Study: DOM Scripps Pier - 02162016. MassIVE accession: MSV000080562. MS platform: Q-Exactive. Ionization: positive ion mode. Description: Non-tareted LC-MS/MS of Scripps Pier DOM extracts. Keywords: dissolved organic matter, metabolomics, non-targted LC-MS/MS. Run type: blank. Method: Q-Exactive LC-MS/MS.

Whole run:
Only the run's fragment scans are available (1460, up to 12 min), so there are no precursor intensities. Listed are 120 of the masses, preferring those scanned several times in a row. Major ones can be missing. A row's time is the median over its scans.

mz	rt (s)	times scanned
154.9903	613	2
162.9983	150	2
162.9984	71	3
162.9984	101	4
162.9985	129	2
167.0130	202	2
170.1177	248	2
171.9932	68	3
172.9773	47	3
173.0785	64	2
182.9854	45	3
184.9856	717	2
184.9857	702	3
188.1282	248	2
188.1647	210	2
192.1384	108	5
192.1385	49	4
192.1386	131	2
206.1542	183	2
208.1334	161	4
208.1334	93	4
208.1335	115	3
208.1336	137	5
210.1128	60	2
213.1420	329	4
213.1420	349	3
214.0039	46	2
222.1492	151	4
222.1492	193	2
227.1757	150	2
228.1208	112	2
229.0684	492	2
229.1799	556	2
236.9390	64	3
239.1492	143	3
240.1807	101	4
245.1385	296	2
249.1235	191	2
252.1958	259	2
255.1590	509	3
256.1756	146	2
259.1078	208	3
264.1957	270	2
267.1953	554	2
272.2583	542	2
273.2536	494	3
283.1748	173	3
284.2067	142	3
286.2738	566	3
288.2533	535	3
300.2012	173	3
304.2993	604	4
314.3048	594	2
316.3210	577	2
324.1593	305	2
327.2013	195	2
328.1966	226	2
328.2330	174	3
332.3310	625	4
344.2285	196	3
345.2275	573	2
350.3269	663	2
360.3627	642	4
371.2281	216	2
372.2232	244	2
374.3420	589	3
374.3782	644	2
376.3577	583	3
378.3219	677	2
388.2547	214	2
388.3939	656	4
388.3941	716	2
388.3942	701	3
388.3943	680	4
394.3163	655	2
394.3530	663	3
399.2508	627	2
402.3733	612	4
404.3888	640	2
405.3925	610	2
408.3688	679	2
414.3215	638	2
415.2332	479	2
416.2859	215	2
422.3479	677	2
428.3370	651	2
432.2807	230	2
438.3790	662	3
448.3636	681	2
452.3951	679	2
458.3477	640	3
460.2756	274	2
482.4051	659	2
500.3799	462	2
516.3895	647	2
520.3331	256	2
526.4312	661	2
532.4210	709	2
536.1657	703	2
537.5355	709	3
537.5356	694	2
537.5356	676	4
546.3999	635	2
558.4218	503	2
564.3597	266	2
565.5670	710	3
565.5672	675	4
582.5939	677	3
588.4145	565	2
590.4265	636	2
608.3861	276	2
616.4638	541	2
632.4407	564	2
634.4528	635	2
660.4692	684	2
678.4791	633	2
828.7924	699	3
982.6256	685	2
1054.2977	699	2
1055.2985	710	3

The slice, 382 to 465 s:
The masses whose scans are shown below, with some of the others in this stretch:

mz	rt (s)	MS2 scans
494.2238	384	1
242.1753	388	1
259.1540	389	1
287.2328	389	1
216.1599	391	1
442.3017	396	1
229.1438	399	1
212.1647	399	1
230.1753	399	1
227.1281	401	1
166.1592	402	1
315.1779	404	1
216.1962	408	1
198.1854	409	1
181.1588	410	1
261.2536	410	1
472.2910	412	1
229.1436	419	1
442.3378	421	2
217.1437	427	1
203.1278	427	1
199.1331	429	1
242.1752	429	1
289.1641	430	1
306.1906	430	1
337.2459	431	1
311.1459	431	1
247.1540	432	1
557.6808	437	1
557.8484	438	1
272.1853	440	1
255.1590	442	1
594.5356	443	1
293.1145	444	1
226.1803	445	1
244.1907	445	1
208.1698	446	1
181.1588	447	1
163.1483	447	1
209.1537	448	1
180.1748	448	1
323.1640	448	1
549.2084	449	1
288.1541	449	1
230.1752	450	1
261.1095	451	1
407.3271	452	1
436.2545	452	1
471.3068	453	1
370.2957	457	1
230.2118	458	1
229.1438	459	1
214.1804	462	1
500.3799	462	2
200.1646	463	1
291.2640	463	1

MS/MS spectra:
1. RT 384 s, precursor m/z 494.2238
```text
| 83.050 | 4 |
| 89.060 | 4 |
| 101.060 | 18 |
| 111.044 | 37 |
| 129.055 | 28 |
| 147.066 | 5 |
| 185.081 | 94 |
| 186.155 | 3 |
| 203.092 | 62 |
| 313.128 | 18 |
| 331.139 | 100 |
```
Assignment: Tentatively O=C(O)CCCCC(=O)OCC(COC(=O)CCCCC(=O)O)OC(=O)CCCCC(=O)O (C21H32O12, [M+NH4]+). Estimated probability 0.70.
Peak assignments: 101.060 C5H9O2+; 111.044 C6H7O2+; 129.055 C6H9O3+; 147.066 C6H11O4+; 185.081 C9H13O4+; 203.092 C9H15O5+; 313.128 C15H21O7+; 331.139 C15H23O8+
Structure candidates for C21H32O12 [M+NH4]+, most likely first: 70% O=C(O)CCCCC(=O)OCC(COC(=O)CCCCC(=O)O)OC(=O)CCCCC(=O)O; 30% not listed

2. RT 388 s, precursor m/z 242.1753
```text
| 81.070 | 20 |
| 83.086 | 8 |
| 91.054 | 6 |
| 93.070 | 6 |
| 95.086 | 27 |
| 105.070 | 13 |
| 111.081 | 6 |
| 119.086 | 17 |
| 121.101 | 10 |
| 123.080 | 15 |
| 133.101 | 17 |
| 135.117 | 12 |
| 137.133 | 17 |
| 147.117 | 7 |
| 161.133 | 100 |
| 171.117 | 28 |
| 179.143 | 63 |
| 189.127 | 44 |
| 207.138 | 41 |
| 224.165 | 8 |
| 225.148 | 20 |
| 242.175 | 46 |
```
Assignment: The ion is C13H24NO3+. Estimated probability 0.99.
Peak assignments: 81.070 C6H9+; 83.086 C6H11+; 91.054 C7H7+; 93.070 C7H9+; 95.086 C7H11+; 105.070 C8H9+; 111.081 C7H11O+; 119.086 C9H11+; 121.101 C9H13+; 123.080 C8H11O+; 133.101 C10H13+; 135.117 C10H15+; 137.133 C10H17+; 147.117 C11H15+; 161.133 C12H17+; 171.117 C13H15+; 179.143 C12H19O+ (CH5NO2 lost); 189.127 C13H17O+ (2 H2O + NH3 lost); 207.138 C13H19O2+ (H2O + NH3 lost); 224.165 C13H22NO2+ (H2O lost); 225.148 C13H21O3+ (NH3 lost); 242.175 C13H24NO3+ precursor

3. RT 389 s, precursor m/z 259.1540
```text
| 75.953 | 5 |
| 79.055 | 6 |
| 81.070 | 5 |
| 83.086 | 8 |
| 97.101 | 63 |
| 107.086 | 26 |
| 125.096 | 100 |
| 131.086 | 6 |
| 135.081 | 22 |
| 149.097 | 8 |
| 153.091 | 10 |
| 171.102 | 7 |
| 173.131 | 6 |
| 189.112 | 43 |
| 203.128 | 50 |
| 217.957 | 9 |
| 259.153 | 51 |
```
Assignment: The ion is C13H23O5+. Estimated probability 1.00.
Peak assignments: 79.055 C6H7+; 81.070 C6H9+; 83.086 C6H11+; 97.101 C7H13+; 107.086 C8H11+; 125.096 C8H13O+; 131.086 C10H11+; 135.081 C9H11O+; 149.097 C10H13O+; 153.091 C9H13O2+; 171.102 C9H15O3+ (C4H8O2 lost); 189.112 C9H17O4+ (C4H6O lost); 203.128 C10H19O4+ (C3H4O lost); 259.153 C13H23O5+ precursor

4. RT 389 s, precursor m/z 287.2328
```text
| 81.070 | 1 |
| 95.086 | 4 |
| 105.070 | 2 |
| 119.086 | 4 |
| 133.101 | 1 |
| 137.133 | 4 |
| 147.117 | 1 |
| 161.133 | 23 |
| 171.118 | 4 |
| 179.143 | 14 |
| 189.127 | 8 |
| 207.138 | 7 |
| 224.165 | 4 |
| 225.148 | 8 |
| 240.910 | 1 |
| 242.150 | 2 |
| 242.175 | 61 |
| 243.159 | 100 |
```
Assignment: Neutral losses: C2H7N to 242.175. No confident formula. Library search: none.

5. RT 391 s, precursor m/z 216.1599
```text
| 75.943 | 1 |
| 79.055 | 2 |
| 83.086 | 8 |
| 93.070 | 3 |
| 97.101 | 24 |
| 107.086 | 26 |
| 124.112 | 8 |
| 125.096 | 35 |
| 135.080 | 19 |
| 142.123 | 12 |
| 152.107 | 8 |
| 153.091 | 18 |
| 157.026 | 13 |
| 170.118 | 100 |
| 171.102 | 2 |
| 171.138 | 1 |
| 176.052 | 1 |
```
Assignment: Ion C11H22NO3+, likely [M+H]+ of C11H21NO3; structure open. Estimated probability 0.96.
Peak assignments: 83.086 C6H11+; 97.101 C7H13+; 107.086 C8H11+; 124.112 C8H14N+ (C3H8O3 lost); 125.096 C8H13O+ (C3H9NO2 lost); 135.080 C9H11O+; 142.123 C8H16NO+ (C3H6O2 lost); 152.107 C9H14NO+; 153.091 C9H13O2+; 170.118 C9H16NO2+ (C2H6O lost)
Structure candidates for C11H21NO3 [M+H]+, most likely first: 24% ethyl 9-amino-9-oxononanoate, CCOC(=O)CCCCCCCC(N)=O; 76% not listed

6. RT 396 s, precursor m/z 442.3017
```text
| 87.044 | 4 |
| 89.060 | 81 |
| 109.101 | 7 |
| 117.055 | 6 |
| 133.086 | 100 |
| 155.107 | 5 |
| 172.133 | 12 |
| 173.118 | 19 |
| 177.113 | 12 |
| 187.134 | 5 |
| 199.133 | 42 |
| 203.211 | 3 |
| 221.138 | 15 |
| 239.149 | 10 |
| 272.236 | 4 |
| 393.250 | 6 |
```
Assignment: Candidate ion formulas, none certain: C20H44NO9+ 0.89. Under C20H44NO9+: assigned ions: 393.250 C19H37O8+, 239.149 C10H23O6+, 221.138 C10H21O5+, 199.133 C11H19O3+, 187.134 C10H19O3+, 177.113 C8H17O4+, 173.118 C9H17O3+, 172.133 C9H18NO2+, 155.107 C9H15O2+, 133.086 C6H13O3+, 117.055 C5H9O3+, 109.101 C8H13+, 89.060 C4H9O2+, 87.044 C4H7O2+. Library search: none.

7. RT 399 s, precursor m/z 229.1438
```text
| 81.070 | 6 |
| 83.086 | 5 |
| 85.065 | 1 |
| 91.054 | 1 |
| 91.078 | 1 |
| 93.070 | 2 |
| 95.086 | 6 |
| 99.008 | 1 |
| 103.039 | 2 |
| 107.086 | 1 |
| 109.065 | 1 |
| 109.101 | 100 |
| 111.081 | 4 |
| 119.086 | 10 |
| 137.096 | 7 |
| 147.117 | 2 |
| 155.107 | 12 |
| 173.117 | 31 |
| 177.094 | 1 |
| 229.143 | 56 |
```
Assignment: Ion C12H21O4+, likely [M+H]+ of C12H20O4; structure open. Estimated probability 0.92.
Peak assignments: 81.070 C6H9+; 83.086 C6H11+; 95.086 C7H11+; 109.101 C8H13+; 111.081 C7H11O+; 119.086 C9H11+; 137.096 C9H13O+ (C3H8O3 lost); 155.107 C9H15O2+ (C3H6O2 lost); 173.117 C9H17O3+ (C3H4O lost); 229.143 C12H21O4+ precursor

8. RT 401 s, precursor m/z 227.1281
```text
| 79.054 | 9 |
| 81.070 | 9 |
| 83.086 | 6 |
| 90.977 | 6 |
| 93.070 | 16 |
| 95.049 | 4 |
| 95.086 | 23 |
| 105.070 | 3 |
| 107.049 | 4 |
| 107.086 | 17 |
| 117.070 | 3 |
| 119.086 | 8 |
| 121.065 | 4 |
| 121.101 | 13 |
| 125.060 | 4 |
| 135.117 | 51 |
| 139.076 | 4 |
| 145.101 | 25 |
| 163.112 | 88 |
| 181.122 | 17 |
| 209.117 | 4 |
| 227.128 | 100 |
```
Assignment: The ion is C12H19O4+. Estimated probability 1.00.
Peak assignments: 79.054 C6H7+; 81.070 C6H9+; 83.086 C6H11+; 93.070 C7H9+; 95.049 C6H7O+; 95.086 C7H11+; 107.049 C7H7O+; 107.086 C8H11+; 119.086 C9H11+; 121.065 C8H9O+; 121.101 C9H13+; 125.060 C7H9O2+; 135.117 C10H15+ (C2H4O4 lost); 139.076 C8H11O2+ (C4H8O2 lost); 145.101 C11H13+; 163.112 C11H15O+ (CH2O2 + H2O lost); 181.122 C11H17O2+ (CH2O2 lost); 209.117 C12H17O3+ (H2O lost); 227.128 C12H19O4+ precursor

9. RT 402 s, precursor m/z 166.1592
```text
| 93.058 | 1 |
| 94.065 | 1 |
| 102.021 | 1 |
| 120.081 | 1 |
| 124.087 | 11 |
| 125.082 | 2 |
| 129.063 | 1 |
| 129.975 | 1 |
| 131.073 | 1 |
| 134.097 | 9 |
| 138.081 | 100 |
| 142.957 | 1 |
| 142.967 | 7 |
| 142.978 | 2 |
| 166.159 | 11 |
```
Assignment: Tentative composition C11H20N+. May be an in-source fragment. Some main peaks are unassigned, so the spectrum may be mixed.

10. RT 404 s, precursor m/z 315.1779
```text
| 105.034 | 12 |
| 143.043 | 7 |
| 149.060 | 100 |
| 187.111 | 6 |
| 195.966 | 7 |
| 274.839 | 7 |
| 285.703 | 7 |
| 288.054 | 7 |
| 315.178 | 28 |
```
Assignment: Tentative composition C14H28NaO6+. Estimated probability 0.66.
Peak assignments: 105.034 C7H5O+; 149.060 C9H9O2+; 187.111 C13H15O+; 315.178 C14H28NaO6+ precursor

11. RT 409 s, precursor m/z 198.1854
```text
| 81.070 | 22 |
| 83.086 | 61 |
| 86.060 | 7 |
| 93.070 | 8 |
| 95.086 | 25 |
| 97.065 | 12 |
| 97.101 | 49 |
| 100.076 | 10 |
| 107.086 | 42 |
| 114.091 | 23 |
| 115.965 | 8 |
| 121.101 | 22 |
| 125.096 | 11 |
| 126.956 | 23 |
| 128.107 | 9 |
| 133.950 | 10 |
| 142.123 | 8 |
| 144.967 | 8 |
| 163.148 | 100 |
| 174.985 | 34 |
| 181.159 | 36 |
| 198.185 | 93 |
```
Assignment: The ion is C12H24NO+. Estimated probability 1.00.
Peak assignments: 81.070 C6H9+; 83.086 C6H11+; 86.060 C4H8NO+; 93.070 C7H9+; 95.086 C7H11+; 97.065 C6H9O+; 97.101 C7H13+; 100.076 C5H10NO+ (C7H14 lost); 107.086 C8H11+; 114.091 C6H12NO+ (C6H12 lost); 121.101 C9H13+; 125.096 C8H13O+ (C4H11N lost); 128.107 C7H14NO+ (C5H10 lost); 142.123 C8H16NO+ (C4H8 lost); 163.148 C12H19+ (H2O + NH3 lost); 181.159 C12H21O+ (NH3 lost); 198.185 C12H24NO+ precursor

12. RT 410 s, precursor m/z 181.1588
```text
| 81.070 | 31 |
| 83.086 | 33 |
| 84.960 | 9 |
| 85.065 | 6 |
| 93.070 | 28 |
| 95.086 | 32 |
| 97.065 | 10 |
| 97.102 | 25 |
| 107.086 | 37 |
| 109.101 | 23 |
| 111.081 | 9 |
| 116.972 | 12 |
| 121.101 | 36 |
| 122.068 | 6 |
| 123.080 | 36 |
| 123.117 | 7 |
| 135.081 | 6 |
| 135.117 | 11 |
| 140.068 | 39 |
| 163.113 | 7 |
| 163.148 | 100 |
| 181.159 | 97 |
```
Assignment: The ion is C12H21O+. Estimated probability 1.00.
Peak assignments: 81.070 C6H9+; 83.086 C6H11+ (C6H10O lost); 85.065 C5H9O+ (C7H12 lost); 93.070 C7H9+ (C5H12O lost); 95.086 C7H11+ (C5H10O lost); 97.065 C6H9O+ (C6H12 lost); 97.102 C7H13+ (C5H8O lost); 107.086 C8H11+ (C4H10O lost); 109.101 C8H13+ (C4H8O lost); 111.081 C7H11O+ (C5H10 lost); 121.101 C9H13+ (C3H8O lost); 123.080 C8H11O+ (C4H10 lost); 123.117 C9H15+ (C3H6O lost); 135.117 C10H15+ (C2H6O lost); 163.148 C12H19+ (H2O lost); 181.159 C12H21O+ precursor

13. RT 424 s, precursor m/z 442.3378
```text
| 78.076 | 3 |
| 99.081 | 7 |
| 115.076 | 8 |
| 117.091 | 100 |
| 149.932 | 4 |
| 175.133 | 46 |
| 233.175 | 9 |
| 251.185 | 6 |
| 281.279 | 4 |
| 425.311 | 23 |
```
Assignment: [M+NH4]+ of C21H44O8, probably PPG (7), CC(O)COC(C)COC(C)COC(C)COC(C)COC(C)COC(C)CO. Estimated probability 0.76. Class: Organooxygen compounds.
Peak assignments: 99.081 C6H11O+; 115.076 C6H11O2+; 117.091 C6H13O2+; 175.133 C9H19O3+; 233.175 C12H25O4+; 251.185 C12H27O5+; 425.311 C21H45O8+ (NH3 lost)
Structure candidates for C21H44O8 [M+NH4]+, most likely first: 76% PPG (7), CC(O)COC(C)COC(C)COC(C)COC(C)COC(C)COC(C)CO; 4% CC(O)COCC(C)OCC(C)OCC(C)OCC(C)OCC(C)OCC(C)O; 20% not listed

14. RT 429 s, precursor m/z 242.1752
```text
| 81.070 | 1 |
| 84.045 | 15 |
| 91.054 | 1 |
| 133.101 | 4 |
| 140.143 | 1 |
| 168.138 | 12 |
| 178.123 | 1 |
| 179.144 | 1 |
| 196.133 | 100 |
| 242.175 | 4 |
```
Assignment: Ion C13H24NO3+, likely [M+H]+ of C13H23NO3; structure open. Estimated probability 0.85.
Peak assignments: 84.045 C4H6NO+; 168.138 C10H18NO+ (C3H6O2 lost); 196.133 C11H18NO2+ (C2H6O lost); 242.175 C13H24NO3+ precursor

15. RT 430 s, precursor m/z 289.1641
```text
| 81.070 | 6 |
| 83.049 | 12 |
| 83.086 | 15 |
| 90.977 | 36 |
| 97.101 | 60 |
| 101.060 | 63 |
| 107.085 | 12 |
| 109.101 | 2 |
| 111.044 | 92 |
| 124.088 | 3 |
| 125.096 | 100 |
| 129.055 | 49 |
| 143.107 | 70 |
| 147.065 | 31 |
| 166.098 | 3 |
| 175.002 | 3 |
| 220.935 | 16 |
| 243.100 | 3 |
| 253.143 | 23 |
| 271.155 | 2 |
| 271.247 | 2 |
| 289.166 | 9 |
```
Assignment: The ion is C14H25O6+. Estimated probability 0.99.
Peak assignments: 81.070 C6H9+; 83.049 C5H7O+; 83.086 C6H11+; 97.101 C7H13+; 101.060 C5H9O2+; 107.085 C8H11+; 111.044 C6H7O2+; 125.096 C8H13O+; 129.055 C6H9O3+; 143.107 C8H15O2+; 147.065 C6H11O4+; 253.143 C14H21O4+ (2 H2O lost); 289.166 C14H25O6+ precursor

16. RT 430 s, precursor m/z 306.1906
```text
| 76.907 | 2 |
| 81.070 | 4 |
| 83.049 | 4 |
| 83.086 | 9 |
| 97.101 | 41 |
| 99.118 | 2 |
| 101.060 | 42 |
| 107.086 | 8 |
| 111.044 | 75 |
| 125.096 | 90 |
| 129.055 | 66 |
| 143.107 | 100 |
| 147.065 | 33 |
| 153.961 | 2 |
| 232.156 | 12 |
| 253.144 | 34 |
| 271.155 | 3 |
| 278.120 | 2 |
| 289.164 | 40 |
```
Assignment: Tentatively Mono(2-ethyl-5-carboxypentyl) adipate, CCC(CCCC(=O)O)COC(=O)CCCCC(=O)O or a related isomer (C14H24O6, [M+NH4]+). Estimated probability 0.50.
Peak assignments: 81.070 C6H9+; 83.086 C6H11+; 97.101 C7H13+; 101.060 C5H9O2+; 107.086 C8H11+; 111.044 C6H7O2+; 125.096 C8H13O+; 129.055 C6H9O3+; 143.107 C8H15O2+; 147.065 C6H11O4+; 232.156 C11H22NO4+ (C3H6O2 lost); 253.144 C14H21O4+ (2 H2O + NH3 lost); 289.164 C14H25O6+ (NH3 lost)
Structure candidates for C14H24O6 [M+NH4]+, most likely first: 11% Mono(2-ethyl-5-carboxypentyl) adipate, CCC(CCCC(=O)O)COC(=O)CCCCC(=O)O; 4% 2-hydroxy-2-(4-hydroxyheptyl)-1,3-dioxonane-4,9-dione, CCCC(O)CCCC1(O)OC(=O)CCCCC(=O)O1; 85% not listed

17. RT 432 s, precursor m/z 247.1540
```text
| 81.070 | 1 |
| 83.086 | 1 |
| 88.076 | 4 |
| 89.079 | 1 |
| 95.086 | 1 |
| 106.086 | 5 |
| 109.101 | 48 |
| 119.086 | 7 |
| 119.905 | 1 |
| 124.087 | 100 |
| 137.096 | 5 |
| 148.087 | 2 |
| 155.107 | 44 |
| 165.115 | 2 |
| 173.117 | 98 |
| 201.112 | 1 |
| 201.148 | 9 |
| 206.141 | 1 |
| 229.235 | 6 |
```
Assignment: Ion C12H23O5+, likely [M+H]+ of C12H22O5; structure open. Estimated probability 0.92.
Peak assignments: 109.101 C8H13+; 119.086 C9H11+; 137.096 C9H13O+; 155.107 C9H15O2+ (C3H8O3 lost); 173.117 C9H17O3+ (C3H6O2 lost); 201.148 C11H21O3+ (CH2O2 lost)

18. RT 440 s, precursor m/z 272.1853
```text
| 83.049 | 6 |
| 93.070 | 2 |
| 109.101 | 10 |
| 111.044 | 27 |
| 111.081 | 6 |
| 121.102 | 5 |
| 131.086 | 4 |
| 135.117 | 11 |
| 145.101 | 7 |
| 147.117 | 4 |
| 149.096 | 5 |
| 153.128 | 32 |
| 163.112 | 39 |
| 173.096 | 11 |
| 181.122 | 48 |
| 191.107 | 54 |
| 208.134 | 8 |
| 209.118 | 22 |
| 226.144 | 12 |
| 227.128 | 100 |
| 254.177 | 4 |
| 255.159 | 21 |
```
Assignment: The ion is C14H26NO4+. Estimated probability 0.98.
Peak assignments: 83.049 C5H7O+; 109.101 C8H13+; 111.044 C6H7O2+; 111.081 C7H11O+; 121.102 C9H13+; 135.117 C10H15+; 145.101 C11H13+; 147.117 C11H15+; 149.096 C10H13O+; 153.128 C10H17O+; 163.112 C11H15O+; 173.096 C12H13O+; 181.122 C11H17O2+ (C3H9NO2 lost); 191.107 C12H15O2+; 208.134 C12H18NO2+; 209.118 C12H17O3+; 226.144 C12H20NO3+ (C2H6O lost); 227.128 C12H19O4+ (C2H7N lost); 255.159 C14H23O4+ (NH3 lost)

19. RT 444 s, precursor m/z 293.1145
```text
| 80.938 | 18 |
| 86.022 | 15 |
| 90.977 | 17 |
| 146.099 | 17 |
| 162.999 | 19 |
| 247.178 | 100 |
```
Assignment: Tentative composition C14H22KO4+. Another ion of the same compound would help confirm this.

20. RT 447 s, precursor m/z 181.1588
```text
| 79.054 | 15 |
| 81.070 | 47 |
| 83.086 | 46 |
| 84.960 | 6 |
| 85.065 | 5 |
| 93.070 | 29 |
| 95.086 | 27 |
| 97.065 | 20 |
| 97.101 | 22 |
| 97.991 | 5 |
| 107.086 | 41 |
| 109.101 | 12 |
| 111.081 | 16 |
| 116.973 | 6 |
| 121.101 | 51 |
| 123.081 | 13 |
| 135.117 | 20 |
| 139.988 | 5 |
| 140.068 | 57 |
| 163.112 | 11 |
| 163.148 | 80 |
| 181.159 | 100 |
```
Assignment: The ion is C12H21O+. Estimated probability 1.00.
Peak assignments: 79.054 C6H7+; 81.070 C6H9+; 83.086 C6H11+ (C6H10O lost); 85.065 C5H9O+ (C7H12 lost); 93.070 C7H9+ (C5H12O lost); 95.086 C7H11+ (C5H10O lost); 97.065 C6H9O+ (C6H12 lost); 97.101 C7H13+ (C5H8O lost); 107.086 C8H11+ (C4H10O lost); 109.101 C8H13+ (C4H8O lost); 111.081 C7H11O+ (C5H10 lost); 121.101 C9H13+ (C3H8O lost); 123.081 C8H11O+ (C4H10 lost); 135.117 C10H15+ (C2H6O lost); 163.148 C12H19+ (H2O lost); 181.159 C12H21O+ precursor

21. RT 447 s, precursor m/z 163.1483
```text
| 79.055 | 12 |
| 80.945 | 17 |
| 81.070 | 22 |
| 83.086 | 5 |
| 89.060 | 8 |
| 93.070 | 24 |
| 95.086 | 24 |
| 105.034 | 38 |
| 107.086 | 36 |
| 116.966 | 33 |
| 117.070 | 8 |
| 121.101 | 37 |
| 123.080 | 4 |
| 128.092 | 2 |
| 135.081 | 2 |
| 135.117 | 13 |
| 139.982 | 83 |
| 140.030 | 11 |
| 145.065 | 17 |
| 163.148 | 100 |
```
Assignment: The ion is C12H19+. May be an in-source fragment.

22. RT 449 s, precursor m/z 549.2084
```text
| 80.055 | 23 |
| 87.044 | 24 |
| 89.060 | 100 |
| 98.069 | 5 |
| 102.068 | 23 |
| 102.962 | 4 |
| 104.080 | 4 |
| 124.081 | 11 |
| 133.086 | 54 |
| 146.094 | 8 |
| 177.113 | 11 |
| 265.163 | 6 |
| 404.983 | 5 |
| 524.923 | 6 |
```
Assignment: By mass alone: 133.086 C6H13O3+, 89.060 C4H9O2+, 87.044 C4H7O2+. No confident formula. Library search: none.

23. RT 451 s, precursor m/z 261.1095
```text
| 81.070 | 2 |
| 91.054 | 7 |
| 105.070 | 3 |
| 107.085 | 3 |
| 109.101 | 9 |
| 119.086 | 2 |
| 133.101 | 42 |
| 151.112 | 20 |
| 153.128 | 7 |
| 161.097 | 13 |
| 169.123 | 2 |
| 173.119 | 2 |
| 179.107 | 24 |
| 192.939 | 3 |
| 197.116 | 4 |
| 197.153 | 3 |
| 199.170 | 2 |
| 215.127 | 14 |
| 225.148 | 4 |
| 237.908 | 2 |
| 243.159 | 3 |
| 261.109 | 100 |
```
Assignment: Ion C13H18NaO4+, likely [M+Na]+ of C13H18O4; structure open. Another ion of the same compound would help confirm this. Estimated probability 0.87.
Peak assignments: 81.070 C6H9+; 91.054 C7H7+; 105.070 C8H9+; 107.085 C8H11+; 109.101 C8H13+; 119.086 C9H11+; 133.101 C10H13+; 151.112 C10H15O+; 153.128 C10H17O+; 161.097 C11H13O+; 169.123 C10H17O2+ (C3HNaO2 lost); 179.107 C11H15O2+ (C2H3NaO2 lost); 261.109 C13H18NaO4+ precursor

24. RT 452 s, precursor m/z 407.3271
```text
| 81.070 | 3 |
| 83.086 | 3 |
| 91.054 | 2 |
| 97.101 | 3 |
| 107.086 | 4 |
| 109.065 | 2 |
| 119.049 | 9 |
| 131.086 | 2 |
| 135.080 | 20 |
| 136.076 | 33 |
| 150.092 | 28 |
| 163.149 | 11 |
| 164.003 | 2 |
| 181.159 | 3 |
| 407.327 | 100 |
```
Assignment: Level 4: C24H42N2O3 | [M+H]+.
Peak assignments: 81.070 C6H9+; 83.086 C6H11+; 91.054 C7H7+; 97.101 C7H13+; 107.086 C8H11+; 109.065 C7H9O+; 119.049 C8H7O+; 131.086 C10H11+; 135.080 C9H11O+; 136.076 C8H10NO+; 150.092 C9H12NO+; 163.149 C12H19+; 181.159 C12H21O+; 407.327 C24H43N2O3+ precursor

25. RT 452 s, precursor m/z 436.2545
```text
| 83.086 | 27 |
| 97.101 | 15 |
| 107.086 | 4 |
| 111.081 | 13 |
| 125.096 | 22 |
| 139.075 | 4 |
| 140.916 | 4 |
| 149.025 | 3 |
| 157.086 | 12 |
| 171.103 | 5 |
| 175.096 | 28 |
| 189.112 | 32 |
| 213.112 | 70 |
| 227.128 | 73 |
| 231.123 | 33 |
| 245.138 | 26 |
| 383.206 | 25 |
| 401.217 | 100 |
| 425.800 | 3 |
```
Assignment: Tentative composition C20H38NO9+.
Peak assignments: 83.086 C6H11+; 97.101 C7H13+; 107.086 C8H11+; 111.081 C7H11O+; 125.096 C8H13O+; 157.086 C8H13O3+; 171.103 C9H15O3+; 175.096 C8H15O4+; 189.112 C9H17O4+; 213.112 C11H17O4+; 227.128 C12H19O4+; 231.123 C11H19O5+; 245.138 C12H21O5+; 383.206 C20H31O7+ (2 H2O + NH3 lost); 401.217 C20H33O8+ (H2O + NH3 lost)

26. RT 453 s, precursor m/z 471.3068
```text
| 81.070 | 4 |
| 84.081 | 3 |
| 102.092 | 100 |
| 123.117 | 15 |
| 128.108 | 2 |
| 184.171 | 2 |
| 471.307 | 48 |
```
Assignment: Tentative composition C24H43N2O7+. Estimated probability 0.80.
Peak assignments: 102.092 C5H12NO+; 123.117 C9H15+; 471.307 C24H43N2O7+ precursor

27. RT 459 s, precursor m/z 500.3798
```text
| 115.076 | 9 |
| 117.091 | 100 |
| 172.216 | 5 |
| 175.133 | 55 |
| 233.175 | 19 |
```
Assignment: [M+NH4]+ of C24H50O9, probably PPG (8), CC(O)COC(C)COC(C)COC(C)COC(C)COC(C)COC(C)COC(C)CO. Estimated probability 0.79.
Peak assignments: 115.076 C6H11O2+; 117.091 C6H13O2+; 175.133 C9H19O3+; 233.175 C12H25O4+
Structure candidates for C24H50O9 [M+NH4]+, most likely first: 79% PPG (8), CC(O)COC(C)COC(C)COC(C)COC(C)COC(C)COC(C)COC(C)CO; 21% not listed

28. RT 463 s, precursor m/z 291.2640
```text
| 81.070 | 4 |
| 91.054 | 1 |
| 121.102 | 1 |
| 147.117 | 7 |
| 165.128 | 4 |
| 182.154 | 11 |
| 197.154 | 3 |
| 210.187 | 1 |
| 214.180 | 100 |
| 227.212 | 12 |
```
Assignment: Candidate ion formulas, none certain: C15H35N2O3+ 0.39. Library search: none.

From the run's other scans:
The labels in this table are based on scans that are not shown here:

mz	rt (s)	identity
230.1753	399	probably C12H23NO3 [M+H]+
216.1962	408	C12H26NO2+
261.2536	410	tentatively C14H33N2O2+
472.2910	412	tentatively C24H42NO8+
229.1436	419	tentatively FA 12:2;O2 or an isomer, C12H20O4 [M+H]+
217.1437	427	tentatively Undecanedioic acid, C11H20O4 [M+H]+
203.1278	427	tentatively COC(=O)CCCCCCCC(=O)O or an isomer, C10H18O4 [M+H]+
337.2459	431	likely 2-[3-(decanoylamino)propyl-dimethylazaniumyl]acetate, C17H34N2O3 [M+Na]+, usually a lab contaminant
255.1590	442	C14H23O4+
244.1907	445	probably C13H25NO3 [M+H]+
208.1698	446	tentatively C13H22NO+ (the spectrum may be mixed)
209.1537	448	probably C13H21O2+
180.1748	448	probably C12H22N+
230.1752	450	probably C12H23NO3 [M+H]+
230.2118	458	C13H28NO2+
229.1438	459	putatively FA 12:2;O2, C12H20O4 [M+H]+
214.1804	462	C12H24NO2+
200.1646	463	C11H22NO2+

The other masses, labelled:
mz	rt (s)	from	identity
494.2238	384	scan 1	tentatively O=C(O)CCCCC(=O)OCC(COC(=O)CCCCC(=O)O)OC(=O)CCCCC(=O)O, C21H32O12 [M+NH4]+, usually a lab contaminant
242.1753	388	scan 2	C13H24NO3+
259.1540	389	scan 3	C13H23O5+
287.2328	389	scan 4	unlabelled
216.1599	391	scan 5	probably C11H21NO3 [M+H]+
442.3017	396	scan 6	unlabelled
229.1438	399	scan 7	probably C12H20O4 [M+H]+
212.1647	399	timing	probably [M+H-H2O]+ of the molecule that gives 230.1753 (C12H23NO3)
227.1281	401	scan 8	C12H19O4+
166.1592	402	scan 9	tentatively C11H20N+ (the spectrum may be mixed)
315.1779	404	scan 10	tentatively C14H28NaO6+
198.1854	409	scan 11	C12H24NO+
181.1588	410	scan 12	C12H21O+
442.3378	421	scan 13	likely PPG (7), C21H44O8 [M+NH4]+, usually a lab contaminant
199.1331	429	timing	probably [M+H-H2O]+ of the molecule that gives 217.1437 (tentatively Undecanedioic acid)
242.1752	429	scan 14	probably C13H23NO3 [M+H]+
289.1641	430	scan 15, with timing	probably [M+H]+ of the molecule that gives 306.1906 (tentatively Mono(2-ethyl-5-carboxypentyl) adipate or an isomer), usually a lab contaminant
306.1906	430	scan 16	tentatively Mono(2-ethyl-5-carboxypentyl) adipate or an isomer, C14H24O6 [M+NH4]+, usually a lab contaminant
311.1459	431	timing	probably [M+Na]+ of the molecule that gives 306.1906 (tentatively Mono(2-ethyl-5-carboxypentyl) adipate or an isomer), usually a lab contaminant
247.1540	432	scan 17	probably C12H22O5 [M+H]+
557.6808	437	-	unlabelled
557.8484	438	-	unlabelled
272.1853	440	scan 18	C14H26NO4+
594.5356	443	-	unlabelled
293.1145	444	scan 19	tentatively C14H22KO4+
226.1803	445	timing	probably [M+H-H2O]+ of the molecule that gives 244.1907 (C13H25NO3)
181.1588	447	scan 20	C12H21O+
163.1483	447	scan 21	probably C12H19+
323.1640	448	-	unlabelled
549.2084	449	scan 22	unlabelled
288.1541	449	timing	probably [M+2Na-H]+ of the molecule that gives 244.1907 (C13H25NO3)
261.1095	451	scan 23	probably C13H18O4 [M+Na]+
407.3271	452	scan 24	probably C24H42N2O3 [M+H]+
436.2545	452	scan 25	tentatively C20H38NO9+
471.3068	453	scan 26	tentatively C24H43N2O7+
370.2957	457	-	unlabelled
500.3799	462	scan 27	likely PPG (8), C24H50O9 [M+NH4]+, usually a lab contaminant
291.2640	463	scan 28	unlabelled

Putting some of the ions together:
- At 399 s, 2 masses probably come from one molecule, C12H23NO3: 230.1753 [M+H]+ and 212.1647 [M+H-H2O]+.
- At 427 s, 2 masses probably come from one molecule, tentatively Undecanedioic acid (C11H20O4): 217.1437 [M+H]+ and 199.1331 [M+H-H2O]+.
- At 430 s, 3 masses probably come from one molecule, tentatively Mono(2-ethyl-5-carboxypentyl) adipate or an isomer (C14H24O6), usually a lab contaminant: 306.1906 [M+NH4]+, 289.1641 [M+H]+ and 311.1459 [M+Na]+.
- At 445 s, 3 masses probably come from one molecule, C13H25NO3: 244.1907 [M+H]+, 226.1803 [M+H-H2O]+ and 288.1541 [M+2Na-H]+.